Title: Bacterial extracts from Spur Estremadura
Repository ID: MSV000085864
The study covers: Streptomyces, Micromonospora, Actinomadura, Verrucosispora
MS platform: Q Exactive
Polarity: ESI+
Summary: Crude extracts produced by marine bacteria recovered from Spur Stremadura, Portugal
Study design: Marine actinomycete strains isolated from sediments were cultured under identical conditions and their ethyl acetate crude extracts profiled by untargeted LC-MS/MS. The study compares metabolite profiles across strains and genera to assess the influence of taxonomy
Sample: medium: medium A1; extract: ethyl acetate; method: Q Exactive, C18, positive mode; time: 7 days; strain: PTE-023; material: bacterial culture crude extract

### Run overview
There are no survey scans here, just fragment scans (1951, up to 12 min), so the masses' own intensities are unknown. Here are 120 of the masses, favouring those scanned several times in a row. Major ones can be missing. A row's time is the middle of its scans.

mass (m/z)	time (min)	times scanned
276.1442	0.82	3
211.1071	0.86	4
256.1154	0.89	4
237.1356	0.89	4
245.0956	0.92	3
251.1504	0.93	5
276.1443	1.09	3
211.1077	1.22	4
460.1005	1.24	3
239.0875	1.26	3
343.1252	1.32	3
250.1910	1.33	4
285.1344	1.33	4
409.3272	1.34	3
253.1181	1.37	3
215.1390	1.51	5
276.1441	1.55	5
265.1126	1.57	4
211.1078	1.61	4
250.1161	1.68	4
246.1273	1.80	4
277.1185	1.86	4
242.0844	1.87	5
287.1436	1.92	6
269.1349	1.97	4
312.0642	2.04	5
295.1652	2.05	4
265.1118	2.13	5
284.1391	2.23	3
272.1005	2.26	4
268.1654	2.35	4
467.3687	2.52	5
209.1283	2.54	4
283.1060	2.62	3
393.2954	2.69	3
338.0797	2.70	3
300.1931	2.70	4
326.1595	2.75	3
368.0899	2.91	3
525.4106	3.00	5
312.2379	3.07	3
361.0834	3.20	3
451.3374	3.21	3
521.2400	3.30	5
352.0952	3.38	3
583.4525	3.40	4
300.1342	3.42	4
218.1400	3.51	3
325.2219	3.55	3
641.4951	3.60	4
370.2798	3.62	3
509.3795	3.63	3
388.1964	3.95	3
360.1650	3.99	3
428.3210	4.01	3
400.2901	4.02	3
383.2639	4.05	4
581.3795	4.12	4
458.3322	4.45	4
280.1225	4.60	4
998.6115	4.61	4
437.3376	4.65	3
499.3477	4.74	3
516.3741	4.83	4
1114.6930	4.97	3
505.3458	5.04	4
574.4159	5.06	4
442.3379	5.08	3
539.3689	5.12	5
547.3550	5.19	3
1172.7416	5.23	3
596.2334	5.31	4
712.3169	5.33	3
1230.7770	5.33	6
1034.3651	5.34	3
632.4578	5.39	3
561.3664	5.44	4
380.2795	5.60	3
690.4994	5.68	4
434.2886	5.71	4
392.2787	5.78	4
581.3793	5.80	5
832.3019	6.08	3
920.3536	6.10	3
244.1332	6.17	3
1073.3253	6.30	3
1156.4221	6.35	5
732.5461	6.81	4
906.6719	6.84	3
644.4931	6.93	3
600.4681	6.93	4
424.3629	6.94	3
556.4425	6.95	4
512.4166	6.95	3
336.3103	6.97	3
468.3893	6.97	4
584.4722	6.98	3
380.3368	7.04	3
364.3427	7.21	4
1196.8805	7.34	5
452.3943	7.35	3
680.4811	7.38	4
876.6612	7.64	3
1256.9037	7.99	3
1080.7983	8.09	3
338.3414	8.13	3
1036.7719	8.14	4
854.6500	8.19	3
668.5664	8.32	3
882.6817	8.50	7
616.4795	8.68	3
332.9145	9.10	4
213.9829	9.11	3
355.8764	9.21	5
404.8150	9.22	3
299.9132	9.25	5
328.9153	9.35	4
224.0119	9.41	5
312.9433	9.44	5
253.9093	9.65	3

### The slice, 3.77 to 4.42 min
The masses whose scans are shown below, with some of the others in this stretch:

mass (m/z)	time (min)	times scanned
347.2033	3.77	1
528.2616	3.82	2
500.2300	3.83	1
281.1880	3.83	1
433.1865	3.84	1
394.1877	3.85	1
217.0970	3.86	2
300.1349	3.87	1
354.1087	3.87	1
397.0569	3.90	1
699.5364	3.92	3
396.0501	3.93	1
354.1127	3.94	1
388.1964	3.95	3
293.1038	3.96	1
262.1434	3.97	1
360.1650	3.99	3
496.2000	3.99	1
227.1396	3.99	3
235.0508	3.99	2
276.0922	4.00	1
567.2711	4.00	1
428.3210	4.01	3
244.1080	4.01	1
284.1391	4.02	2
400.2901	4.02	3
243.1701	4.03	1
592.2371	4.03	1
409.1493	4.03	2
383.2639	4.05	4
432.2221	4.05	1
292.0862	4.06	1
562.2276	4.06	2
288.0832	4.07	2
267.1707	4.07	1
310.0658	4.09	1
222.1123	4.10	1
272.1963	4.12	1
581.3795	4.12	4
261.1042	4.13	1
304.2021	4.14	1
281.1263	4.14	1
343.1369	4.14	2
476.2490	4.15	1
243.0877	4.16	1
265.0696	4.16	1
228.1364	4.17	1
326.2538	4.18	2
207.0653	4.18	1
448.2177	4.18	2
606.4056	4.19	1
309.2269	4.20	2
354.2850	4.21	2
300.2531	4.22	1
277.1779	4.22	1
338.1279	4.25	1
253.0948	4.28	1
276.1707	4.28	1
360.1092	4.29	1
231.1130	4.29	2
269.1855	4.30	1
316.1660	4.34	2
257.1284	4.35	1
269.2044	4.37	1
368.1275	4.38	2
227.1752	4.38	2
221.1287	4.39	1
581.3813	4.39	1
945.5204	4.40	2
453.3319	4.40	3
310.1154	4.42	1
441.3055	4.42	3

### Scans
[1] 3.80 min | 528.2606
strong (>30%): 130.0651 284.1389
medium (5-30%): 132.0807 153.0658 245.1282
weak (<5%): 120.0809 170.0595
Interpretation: Ion formula C30H34N5O4+; adduct and structure open. Class: Carboxylic acids and derivatives.
Annotated peaks: 130.0651 C9H8N+; 132.0807 C9H10N+; 153.0658 C7H9N2O2+; 245.1282 C14H17N2O2+; 284.1389 C16H18N3O2+

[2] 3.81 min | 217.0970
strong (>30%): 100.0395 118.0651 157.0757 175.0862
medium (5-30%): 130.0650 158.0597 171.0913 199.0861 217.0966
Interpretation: Ion formula C12H13N2O2+; adduct and structure open. Class: Indoles and derivatives.
Annotated peaks: 100.0395 C4H6NO2+; 118.0651 C8H8N+; 130.0650 C9H8N+; 157.0757 C10H9N2+; 158.0597 C10H8NO+; 171.0913 C11H11N2+; 175.0862 C10H11N2O+; 199.0861 C12H11N2O+; 217.0966 precursor

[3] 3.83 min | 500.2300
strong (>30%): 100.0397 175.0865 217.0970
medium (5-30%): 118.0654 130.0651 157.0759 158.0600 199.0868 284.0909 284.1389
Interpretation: Small ions: 157.0759 C10H9N2+, 130.0651 C9H8N+, 118.0654 C8H8N+, 100.0397 C4H6NO2+. Commonly read as 130.0651 (indole methylene), though other structures fit.

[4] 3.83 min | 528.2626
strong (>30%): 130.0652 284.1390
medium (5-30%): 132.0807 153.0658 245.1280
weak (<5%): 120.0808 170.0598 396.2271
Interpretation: Ion formula C30H34N5O4+; adduct and structure open. Class: Carboxylic acids and derivatives.
Annotated peaks: 130.0652 C9H8N+; 132.0807 C9H10N+; 153.0658 C7H9N2O2+; 245.1280 C14H17N2O2+; 284.1390 C16H18N3O2+

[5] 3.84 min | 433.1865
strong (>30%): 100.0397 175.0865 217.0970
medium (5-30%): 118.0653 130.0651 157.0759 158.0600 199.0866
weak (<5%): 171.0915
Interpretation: Ion formula C24H25N4O4+; adduct and structure open. Class: Indoles and derivatives.
Annotated peaks: 100.0397 C4H6NO2+; 118.0653 C8H8N+; 130.0651 C9H8N+; 157.0759 C10H9N2+; 158.0600 C10H8NO+; 175.0865 C10H11N2O+; 199.0866 C12H11N2O+; 217.0970 C12H13N2O2+

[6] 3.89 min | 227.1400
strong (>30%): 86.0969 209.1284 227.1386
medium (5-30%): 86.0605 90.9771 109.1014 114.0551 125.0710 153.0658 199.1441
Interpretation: C11H19N2O3+; most likely C11H18N2O3 as [M+H]+. No structure assigned.
Chance of each structure for C11H18N2O3 [M+H]+: CC(C)CC1NC(=O)C2C(O)CCN2C1=O, p=0.16; cyclo(2-Hydroxy-Pro-Leu), CC(C)CC1NC(=O)C2(O)CCCN2C1=O, p=0.08; CC(C)CC1N=C(O)C2CCC(O)N2C1=O, p=0.04; not listed, p=0.72
Annotated peaks: 86.0605 C4H8NO+; 86.0969 C5H12N+; 109.1014 C8H13+; 114.0551 C5H8NO2+; 125.0710 C6H9N2O+; 153.0658 C7H9N2O2+; 199.1441 C10H19N2O2+; 209.1284 C11H17N2O2+; 227.1386 precursor

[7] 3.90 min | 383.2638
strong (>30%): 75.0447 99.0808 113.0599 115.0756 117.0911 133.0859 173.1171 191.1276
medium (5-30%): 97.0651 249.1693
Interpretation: C18H39O8+; most likely C18H38O8 as [M+H]+. No structure assigned. Class: Organooxygen compounds.
Annotated peaks: 75.0447 C3H7O2+; 97.0651 C6H9O+; 99.0808 C6H11O+; 113.0599 C6H9O2+; 115.0756 C6H11O2+; 117.0911 C6H13O2+; 133.0859 C6H13O3+; 173.1171 C9H17O3+; 191.1276 C9H19O4+; 249.1693 C12H25O5+

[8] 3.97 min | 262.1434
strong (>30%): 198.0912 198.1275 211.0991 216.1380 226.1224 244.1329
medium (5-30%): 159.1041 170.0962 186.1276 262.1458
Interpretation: C15H20NO3+; most likely C15H19NO3 as [M+H]+. No structure assigned.
Annotated peaks: 159.1041 C11H13N+•; 170.0962 C12H12N+; 186.1276 C13H16N+; 198.0912 C13H12NO+; 198.1275 C14H16N+; 211.0991 C14H13NO+•; 216.1380 C14H18NO+; 226.1224 C15H16NO+; 244.1329 C15H18NO2+; 262.1458 precursor

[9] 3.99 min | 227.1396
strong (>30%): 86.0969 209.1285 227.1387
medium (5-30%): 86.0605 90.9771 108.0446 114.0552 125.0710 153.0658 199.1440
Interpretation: C11H19N2O3+; most likely C11H18N2O3 as [M+H]+. No structure assigned. Class: Carboxylic acids and derivatives.
Chance of each structure for C11H18N2O3 [M+H]+: CC(C)CC1NC(=O)C2C(O)CCN2C1=O, p=0.16; cyclo(2-Hydroxy-Pro-Leu), CC(C)CC1NC(=O)C2(O)CCCN2C1=O, p=0.08; CC(C)CC1N=C(O)C2CCC(O)N2C1=O, p=0.04; not listed, p=0.72
Annotated peaks: 86.0605 C4H8NO+; 86.0969 C5H12N+; 108.0446 C6H6NO+; 114.0552 C5H8NO2+; 125.0710 C6H9N2O+; 153.0658 C7H9N2O2+; 199.1440 C10H19N2O2+; 209.1285 C11H17N2O2+; 227.1387 precursor

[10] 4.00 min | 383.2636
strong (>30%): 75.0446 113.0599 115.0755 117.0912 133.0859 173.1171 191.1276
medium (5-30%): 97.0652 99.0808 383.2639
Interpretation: C18H39O8+; most likely C18H38O8 as [M+H]+. No structure assigned. Class: Organooxygen compounds.
Annotated peaks: 75.0446 C3H7O2+; 97.0652 C6H9O+; 99.0808 C6H11O+; 113.0599 C6H9O2+; 115.0755 C6H11O2+; 117.0912 C6H13O2+; 133.0859 C6H13O3+; 173.1171 C9H17O3+; 191.1276 C9H19O4+; 383.2639 precursor

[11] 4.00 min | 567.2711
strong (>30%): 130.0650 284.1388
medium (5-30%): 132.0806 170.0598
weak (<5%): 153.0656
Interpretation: Ion formula C32H35N6O4+; adduct and structure open. Class: Carboxylic acids and derivatives.
Annotated peaks: 130.0650 C9H8N+; 132.0806 C9H10N+; 170.0598 C11H8NO+; 284.1388 C16H18N3O2+

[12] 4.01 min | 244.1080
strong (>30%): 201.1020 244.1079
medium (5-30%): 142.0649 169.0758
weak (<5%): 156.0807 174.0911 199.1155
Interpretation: C13H14N3O2+; most likely C13H13N3O2 as [M+H]+. No structure assigned.
Chance of each structure for C13H13N3O2 [M+H]+: COC1=CNC(=O)NC1c1c[nH]c2ccccc12 (in silico), p=0.08; 2-amino-5-[(1R)-1-(1H-indol-3-yl)ethyl]-1,3-oxazol-4-ol, CC(c1oc(N)nc1O)c1c[nH]c2ccccc12, p=0.04; not listed, p=0.88
Annotated peaks: 142.0649 C10H8N+; 169.0758 C11H9N2+; 201.1020 C12H13N2O+; 244.1079 precursor

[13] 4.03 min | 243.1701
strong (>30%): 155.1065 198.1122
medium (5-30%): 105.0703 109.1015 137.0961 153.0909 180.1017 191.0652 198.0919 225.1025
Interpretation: Tentative composition C12H23N2O3+.
Annotated peaks: 105.0703 C8H9+; 109.1015 C8H13+; 137.0961 C9H13O+; 153.0909 C9H13O2+; 155.1065 C9H15O2+; 180.1017 C10H14NO2+; 198.1122 C10H16NO3+

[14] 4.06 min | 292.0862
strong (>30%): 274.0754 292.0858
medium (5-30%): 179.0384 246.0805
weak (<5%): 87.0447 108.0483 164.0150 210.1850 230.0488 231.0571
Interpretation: C12H14N5O2S+; most likely C12H13N5O2S as [M+H]+. No structure assigned.
Annotated peaks: 179.0384 C7H7N4S+; 246.0805 C11H12N5S+; 274.0754 C12H12N5OS+; 292.0858 precursor

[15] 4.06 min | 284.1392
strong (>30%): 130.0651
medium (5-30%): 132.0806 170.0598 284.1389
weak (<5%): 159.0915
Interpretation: cyclo(L-Trp-L-Pro), C16H17N3O2, [M+H]+, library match (level 2). SMILES c1cccc2[nH]cc(CC3NC(=O)C4CCCN4C3=O)c12.
Annotated peaks: 130.0651 C9H8N+ indolylmethyl (quinolinium); 132.0806 C9H10N+ from *Cc1c[nH]c2ccccc12; 159.0915 C10H11N2+ tryptophan immonium; 170.0598 C11H8NO+; 284.1389 precursor

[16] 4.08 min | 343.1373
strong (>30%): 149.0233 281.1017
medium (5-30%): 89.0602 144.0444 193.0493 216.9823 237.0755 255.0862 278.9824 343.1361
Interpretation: C16H23O8+; most likely C16H22O8 as [M+H]+. No structure assigned. Class: Benzene and substituted derivatives.
Chance of each structure for C16H22O8 [M+H]+: bis[2-(2-hydroxyethoxy)ethyl] benzene-1,3-dicarboxylate, O=C(OCCOCCO)c1cccc(C(=O)OCCOCCO)c1, p=0.11; bis[2-(2-hydroxyethoxy)ethyl] benzene-1,4-dicarboxylate, O=C(OCCOCCO)c1ccc(C(=O)OCCOCCO)cc1, p=0.10; not listed, p=0.79
Annotated peaks: 89.0602 C4H9O2+; 149.0233 C8H5O3+; 193.0493 C10H9O4+; 237.0755 C12H13O5+; 255.0862 C12H15O6+; 281.1017 C14H17O6+; 343.1361 precursor

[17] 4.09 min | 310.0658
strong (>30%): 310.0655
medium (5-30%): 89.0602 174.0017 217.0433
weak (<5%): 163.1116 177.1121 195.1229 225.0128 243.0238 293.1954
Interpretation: Small ions: 89.0602 C4H9O2+. Commonly read as 89.0602 (polyethylene glycol unit), though other structures fit.

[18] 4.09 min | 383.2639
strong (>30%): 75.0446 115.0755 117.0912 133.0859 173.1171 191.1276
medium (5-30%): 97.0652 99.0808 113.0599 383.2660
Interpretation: C18H39O8+; most likely C18H38O8 as [M+H]+. No structure assigned. Class: Organooxygen compounds.
Annotated peaks: 75.0446 C3H7O2+; 97.0652 C6H9O+; 99.0808 C6H11O+; 113.0599 C6H9O2+; 115.0755 C6H11O2+; 117.0912 C6H13O2+; 133.0859 C6H13O3+; 173.1171 C9H17O3+; 191.1276 C9H19O4+; 383.2660 precursor

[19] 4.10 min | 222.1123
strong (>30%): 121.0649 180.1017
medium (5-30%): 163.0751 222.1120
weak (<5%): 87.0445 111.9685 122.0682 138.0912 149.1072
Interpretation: Ion formula C12H16NO3+; adduct and structure open.
Annotated peaks: 121.0649 C8H9O+; 163.0751 C10H11O2+; 180.1017 C10H14NO2+; 222.1120 precursor

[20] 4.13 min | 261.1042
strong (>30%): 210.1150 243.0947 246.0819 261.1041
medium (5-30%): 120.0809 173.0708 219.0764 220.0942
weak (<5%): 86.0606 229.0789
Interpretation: Mass differences fit H2O to 243.0947. Formula candidates: C14H17N2OS+ 0.69. Top candidate: [M+H]+ of C14H16N2OS. Under C14H17N2OS+: peaks explained: 243.0947 C14H15N2S+, 173.0708 C10H9N2O+, 120.0809 C8H10N+.

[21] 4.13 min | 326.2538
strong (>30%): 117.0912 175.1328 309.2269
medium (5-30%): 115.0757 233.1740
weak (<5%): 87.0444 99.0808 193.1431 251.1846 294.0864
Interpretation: Tentatively PPG (5), CC(O)COC(C)COC(C)COC(C)COC(C)CO or a related isomer (C15H32O6, [M+NH4]+). Class: Organooxygen compounds.
Chance of each structure for C15H32O6 [M+NH4]+: PPG (5), CC(O)COC(C)COC(C)COC(C)COC(C)CO, p=0.33; OCCCOCCCOCCCOCCCOCCCO, p=0.22; CC(O)COCC(C)OCC(C)OCC(C)OCC(C)O (in silico), p=0.06; CC(O)COC(C)COCC(C)OCC(C)OCC(C)O, p=0.04; CC(O)COCC(C)OC(C)COCC(C)OC(C)CO, p=0.03; not listed, p=0.32
Annotated peaks: 99.0808 C6H11O+; 115.0757 C6H11O2+; 117.0912 C6H13O2+; 175.1328 C9H19O3+; 193.1431 C9H21O4+; 233.1740 C12H25O4+; 309.2269 C15H33O6+

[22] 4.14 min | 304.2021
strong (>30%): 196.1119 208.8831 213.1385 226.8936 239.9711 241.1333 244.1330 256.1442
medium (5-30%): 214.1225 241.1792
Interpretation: Mass differences fit C3H9NO2 to 213.1385. Formula candidates: C17H26N3O2+ 0.21.

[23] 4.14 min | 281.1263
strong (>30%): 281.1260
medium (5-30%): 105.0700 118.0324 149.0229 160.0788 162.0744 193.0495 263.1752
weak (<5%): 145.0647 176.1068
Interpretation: Small ions: 105.0700 C8H9+.

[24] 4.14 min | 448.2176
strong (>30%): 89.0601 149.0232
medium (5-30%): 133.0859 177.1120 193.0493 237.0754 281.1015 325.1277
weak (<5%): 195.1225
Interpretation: C20H34NO10+; most likely C20H30O10 as [M+NH4]+. No structure assigned. Class: Benzene and substituted derivatives.
Chance of each structure for C20H30O10 [M+NH4]+: O=C(OCCOCCOCCO)c1ccccc1C(=O)OCCOCCOCCO, p=0.43; O=C(OCCOCCOCCO)c1ccc(C(=O)OCCOCCOCCO)cc1, p=0.06; O=C(OCCOCCO)c1ccccc1C(=O)OCCOCCOCCOCCO (in silico), p=0.05; not listed, p=0.46
Annotated peaks: 89.0601 C4H9O2+; 133.0859 C6H13O3+; 149.0232 C8H5O3+; 177.1120 C8H17O4+; 193.0493 C10H9O4+; 237.0754 C12H13O5+

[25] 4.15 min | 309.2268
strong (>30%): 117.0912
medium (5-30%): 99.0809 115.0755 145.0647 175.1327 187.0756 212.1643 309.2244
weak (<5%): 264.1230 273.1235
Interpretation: Comes out with scan 21, and together they fit one molecule, C15H32O6, as [M+NH4]+ there and [M+H]+ here. The ion is then C15H33O6+.
Chance of each structure for C15H32O6 [M+H]+: PPG (5), CC(O)COC(C)COC(C)COC(C)COC(C)CO, p=0.19; OCCCOCCCOCCCOCCCOCCCO, p=0.10; CC(O)COCC(C)OC(C)COCC(C)OC(C)CO, p=0.08; CC(O)COC(C)COCC(C)OCC(C)OCC(C)O, p=0.05; CC(O)COCC(C)OCC(C)OCC(C)OCC(C)O (in silico), p=0.03; not listed, p=0.55
Annotated peaks: 99.0809 C6H11O+; 115.0755 C6H11O2+; 117.0912 C6H13O2+; 175.1327 C9H19O3+; 309.2244 precursor

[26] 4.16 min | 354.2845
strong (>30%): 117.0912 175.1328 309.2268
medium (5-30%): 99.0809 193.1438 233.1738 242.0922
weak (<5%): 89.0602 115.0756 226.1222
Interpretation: C17H40NO6+; most likely C17H36O6 as [M+NH4]+. No structure assigned. Class: Organooxygen compounds.
Chance of each structure for C17H36O6 [M+NH4]+: CCOCC(C)OCC(C)OCC(C)OCC(C)OCC(C)O, p=0.43; CCOC(C)COC(C)COC(C)COC(C)COC(C)CO, p=0.11; CCOCCCOCCCOCCCOCCCOCCCO (in silico), p=0.03; not listed, p=0.43
Annotated peaks: 99.0809 C6H11O+; 115.0756 C6H11O2+; 117.0912 C6H13O2+; 175.1328 C9H19O3+; 193.1438 C9H21O4+; 309.2268 C15H33O6+

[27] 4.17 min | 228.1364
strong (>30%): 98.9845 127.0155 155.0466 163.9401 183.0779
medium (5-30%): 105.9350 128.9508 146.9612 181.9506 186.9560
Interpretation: C8H23NO4P+; most likely C8H19O4P as [M+NH4]+. No structure assigned.
Chance of each structure for C8H19O4P [M+NH4]+: butyl diethyl phosphate, CCCCOP(=O)(OCC)OCC, p=0.40; diethyl 2-methylpropyl phosphate, CCOP(=O)(OCC)OCC(C)C, p=0.03; not listed, p=0.57
Annotated peaks: 98.9845 H4O4P+; 127.0155 C2H8O4P+; 155.0466 C4H12O4P+; 183.0779 C6H16O4P+

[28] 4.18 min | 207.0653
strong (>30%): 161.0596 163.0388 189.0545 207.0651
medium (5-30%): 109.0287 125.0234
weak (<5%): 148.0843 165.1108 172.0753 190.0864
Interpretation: Ion formula C11H11O4+; adduct and structure open.
Annotated peaks: 109.0287 C6H5O2+; 125.0234 C6H5O3+; 161.0596 C10H9O2+; 163.0388 C9H7O3+; 189.0545 C11H9O3+; 207.0651 precursor

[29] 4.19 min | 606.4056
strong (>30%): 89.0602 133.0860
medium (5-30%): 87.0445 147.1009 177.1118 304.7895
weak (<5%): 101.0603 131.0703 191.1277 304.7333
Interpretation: C27H60NO13+; most likely C27H56O13 as [M+NH4]+. No structure assigned. Class: Organooxygen compounds.
Annotated peaks: 87.0445 C4H7O2+; 89.0602 C4H9O2+; 101.0603 C5H9O2+; 133.0860 C6H13O3+; 147.1009 C7H15O3+; 177.1118 C8H17O4+

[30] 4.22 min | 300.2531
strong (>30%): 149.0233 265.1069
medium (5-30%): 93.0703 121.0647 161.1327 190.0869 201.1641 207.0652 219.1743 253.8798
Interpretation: Tentative composition C17H34NO3+.

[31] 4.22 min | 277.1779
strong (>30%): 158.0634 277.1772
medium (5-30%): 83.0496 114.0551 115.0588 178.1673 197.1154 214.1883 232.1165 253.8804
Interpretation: Tentative composition C15H26NaO3+.

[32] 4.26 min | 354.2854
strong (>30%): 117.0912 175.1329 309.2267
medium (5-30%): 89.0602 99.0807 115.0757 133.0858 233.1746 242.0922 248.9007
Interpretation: C17H40NO6+; most likely C17H36O6 as [M+NH4]+. No structure assigned. Class: Organooxygen compounds.
Chance of each structure for C17H36O6 [M+NH4]+: CCOCC(C)OCC(C)OCC(C)OCC(C)OCC(C)O, p=0.43; CCOC(C)COC(C)COC(C)COC(C)COC(C)CO, p=0.11; CCOCCCOCCCOCCCOCCCOCCCO (in silico), p=0.03; not listed, p=0.43
Annotated peaks: 89.0602 C4H9O2+; 99.0807 C6H11O+; 115.0757 C6H11O2+; 117.0912 C6H13O2+; 133.0858 C6H13O3+; 175.1329 C9H19O3+; 309.2267 C15H33O6+

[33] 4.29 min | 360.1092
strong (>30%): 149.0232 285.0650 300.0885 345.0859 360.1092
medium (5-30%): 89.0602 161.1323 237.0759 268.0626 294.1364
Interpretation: Mass differences fit C2H4O2 to 300.0885. Small ions: 161.1323 C12H17+, 89.0602 C4H9O2+. Commonly read as 89.0602 (polyethylene glycol unit), though other structures fit. Formula candidates: C18H18NO7+ 0.24.

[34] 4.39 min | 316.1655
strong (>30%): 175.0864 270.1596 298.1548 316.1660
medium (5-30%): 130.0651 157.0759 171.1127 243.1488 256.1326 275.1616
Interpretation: [M+H]+ of C17H21N3O3; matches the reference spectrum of CC(C)CC1NC(=O)C2CC3(O)c4ccccc4NC3N2C1=O. A positional isomer or stereoisomer could give the same spectrum.
Annotated peaks: 130.0651 C9H8N+; 157.0759 C10H9N2+; 171.1127 C8H15N2O2+; 175.0864 C10H11N2O+; 243.1488 C15H19N2O+; 270.1596 C16H20N3O+; 298.1548 C17H20N3O2+; 316.1660 precursor

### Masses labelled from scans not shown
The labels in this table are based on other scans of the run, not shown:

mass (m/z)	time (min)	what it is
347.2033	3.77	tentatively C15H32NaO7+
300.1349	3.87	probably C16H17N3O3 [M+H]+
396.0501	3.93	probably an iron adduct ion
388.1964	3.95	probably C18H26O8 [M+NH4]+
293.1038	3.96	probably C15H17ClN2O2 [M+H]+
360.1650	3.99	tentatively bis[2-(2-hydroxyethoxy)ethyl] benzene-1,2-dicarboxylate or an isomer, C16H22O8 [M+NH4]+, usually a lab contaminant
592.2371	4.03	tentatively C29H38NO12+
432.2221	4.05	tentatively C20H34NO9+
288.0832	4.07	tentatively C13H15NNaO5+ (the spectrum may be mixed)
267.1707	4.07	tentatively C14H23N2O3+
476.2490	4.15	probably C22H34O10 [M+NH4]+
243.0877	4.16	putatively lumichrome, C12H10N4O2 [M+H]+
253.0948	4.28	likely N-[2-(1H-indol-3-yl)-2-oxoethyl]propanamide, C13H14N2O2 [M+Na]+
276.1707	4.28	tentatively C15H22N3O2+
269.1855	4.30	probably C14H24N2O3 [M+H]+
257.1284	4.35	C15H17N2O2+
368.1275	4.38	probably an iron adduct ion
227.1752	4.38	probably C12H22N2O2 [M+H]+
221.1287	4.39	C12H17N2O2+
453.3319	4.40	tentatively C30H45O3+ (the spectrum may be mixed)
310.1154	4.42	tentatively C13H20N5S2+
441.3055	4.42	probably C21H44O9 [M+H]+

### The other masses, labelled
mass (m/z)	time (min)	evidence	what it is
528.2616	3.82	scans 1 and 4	C30H34N5O4+
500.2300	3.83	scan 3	not assigned
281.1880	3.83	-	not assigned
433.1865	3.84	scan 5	C24H25N4O4+
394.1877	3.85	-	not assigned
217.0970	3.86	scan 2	C12H13N2O2+
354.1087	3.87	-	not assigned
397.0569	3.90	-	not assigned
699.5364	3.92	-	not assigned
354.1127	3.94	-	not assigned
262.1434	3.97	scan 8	probably C15H19NO3 [M+H]+
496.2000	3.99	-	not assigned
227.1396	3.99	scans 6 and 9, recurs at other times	probably C11H18N2O3 [M+H]+ (perhaps background, or a peak's tail)
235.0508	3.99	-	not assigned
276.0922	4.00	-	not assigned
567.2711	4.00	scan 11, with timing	probably [2M+H]+ of the molecule that gives 284.1391 (putatively cyclo(L-Trp-L-Pro))
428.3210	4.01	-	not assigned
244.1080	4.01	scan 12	probably C13H13N3O2 [M+H]+
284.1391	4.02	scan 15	putatively cyclo(L-Trp-L-Pro), C16H17N3O2 [M+H]+
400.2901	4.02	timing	probably [M+NH4]+ of the molecule that gives 383.2639 (C18H38O8)
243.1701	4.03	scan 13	tentatively C12H23N2O3+
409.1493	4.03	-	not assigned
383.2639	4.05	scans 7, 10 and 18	probably C18H38O8 [M+H]+
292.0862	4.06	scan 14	probably C12H13N5O2S [M+H]+
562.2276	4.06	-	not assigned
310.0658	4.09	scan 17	not assigned
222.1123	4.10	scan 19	C12H16NO3+
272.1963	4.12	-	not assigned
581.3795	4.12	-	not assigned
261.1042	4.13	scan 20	not assigned
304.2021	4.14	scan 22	not assigned
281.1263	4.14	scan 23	not assigned
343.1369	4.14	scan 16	probably C16H22O8 [M+H]+
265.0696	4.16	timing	probably [M+Na]+ of the molecule that gives 243.0877 (putatively lumichrome)
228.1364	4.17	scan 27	probably C8H19O4P [M+NH4]+
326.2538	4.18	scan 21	tentatively PPG (5) or an isomer, C15H32O6 [M+NH4]+, usually a lab contaminant
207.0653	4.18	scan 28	C11H11O4+
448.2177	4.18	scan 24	probably C20H30O10 [M+NH4]+
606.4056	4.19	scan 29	probably C27H56O13 [M+NH4]+
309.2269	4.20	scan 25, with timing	probably [M+H]+ of the molecule that gives 326.2538 (tentatively PPG (5) or an isomer), usually a lab contaminant
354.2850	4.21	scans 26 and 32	probably C17H36O6 [M+NH4]+
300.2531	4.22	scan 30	tentatively C17H34NO3+
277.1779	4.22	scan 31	tentatively C15H26NaO3+
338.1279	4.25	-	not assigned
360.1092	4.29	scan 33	not assigned
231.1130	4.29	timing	probably [M+H]+ of the molecule that gives 253.0948 (likely N-[2-(1H-indol-3-yl)-2-oxoethyl]propanamide)
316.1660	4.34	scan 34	putatively CC(C)CC1NC(=O)C2CC3(O)c4ccccc4NC3N2C1=O or an isomer, C17H21N3O3 [M+H]+
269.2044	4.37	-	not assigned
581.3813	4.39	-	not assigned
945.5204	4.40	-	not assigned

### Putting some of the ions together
- At 4.02 min, 2 masses probably come from one molecule, putatively cyclo(L-Trp-L-Pro) (C16H17N3O2): 284.1391 [M+H]+ and 567.2711 [2M+H]+.
- At 4.05 min, 2 masses probably come from one molecule, C18H38O8: 383.2639 [M+H]+ and 400.2901 [M+NH4]+.
- At 4.16 min, 2 masses probably come from one molecule, putatively lumichrome (C12H10N4O2): 243.0877 [M+H]+ and 265.0696 [M+Na]+.
- At 4.18 min, 2 masses probably come from one molecule, tentatively PPG (5) or an isomer (C15H32O6), usually a lab contaminant: 326.2538 [M+NH4]+ and 309.2269 [M+H]+.
- At 4.28 min, 2 masses probably come from one molecule, likely N-[2-(1H-indol-3-yl)-2-oxoethyl]propanamide (C13H14N2O2): 253.0948 [M+Na]+ and 231.1130 [M+H]+.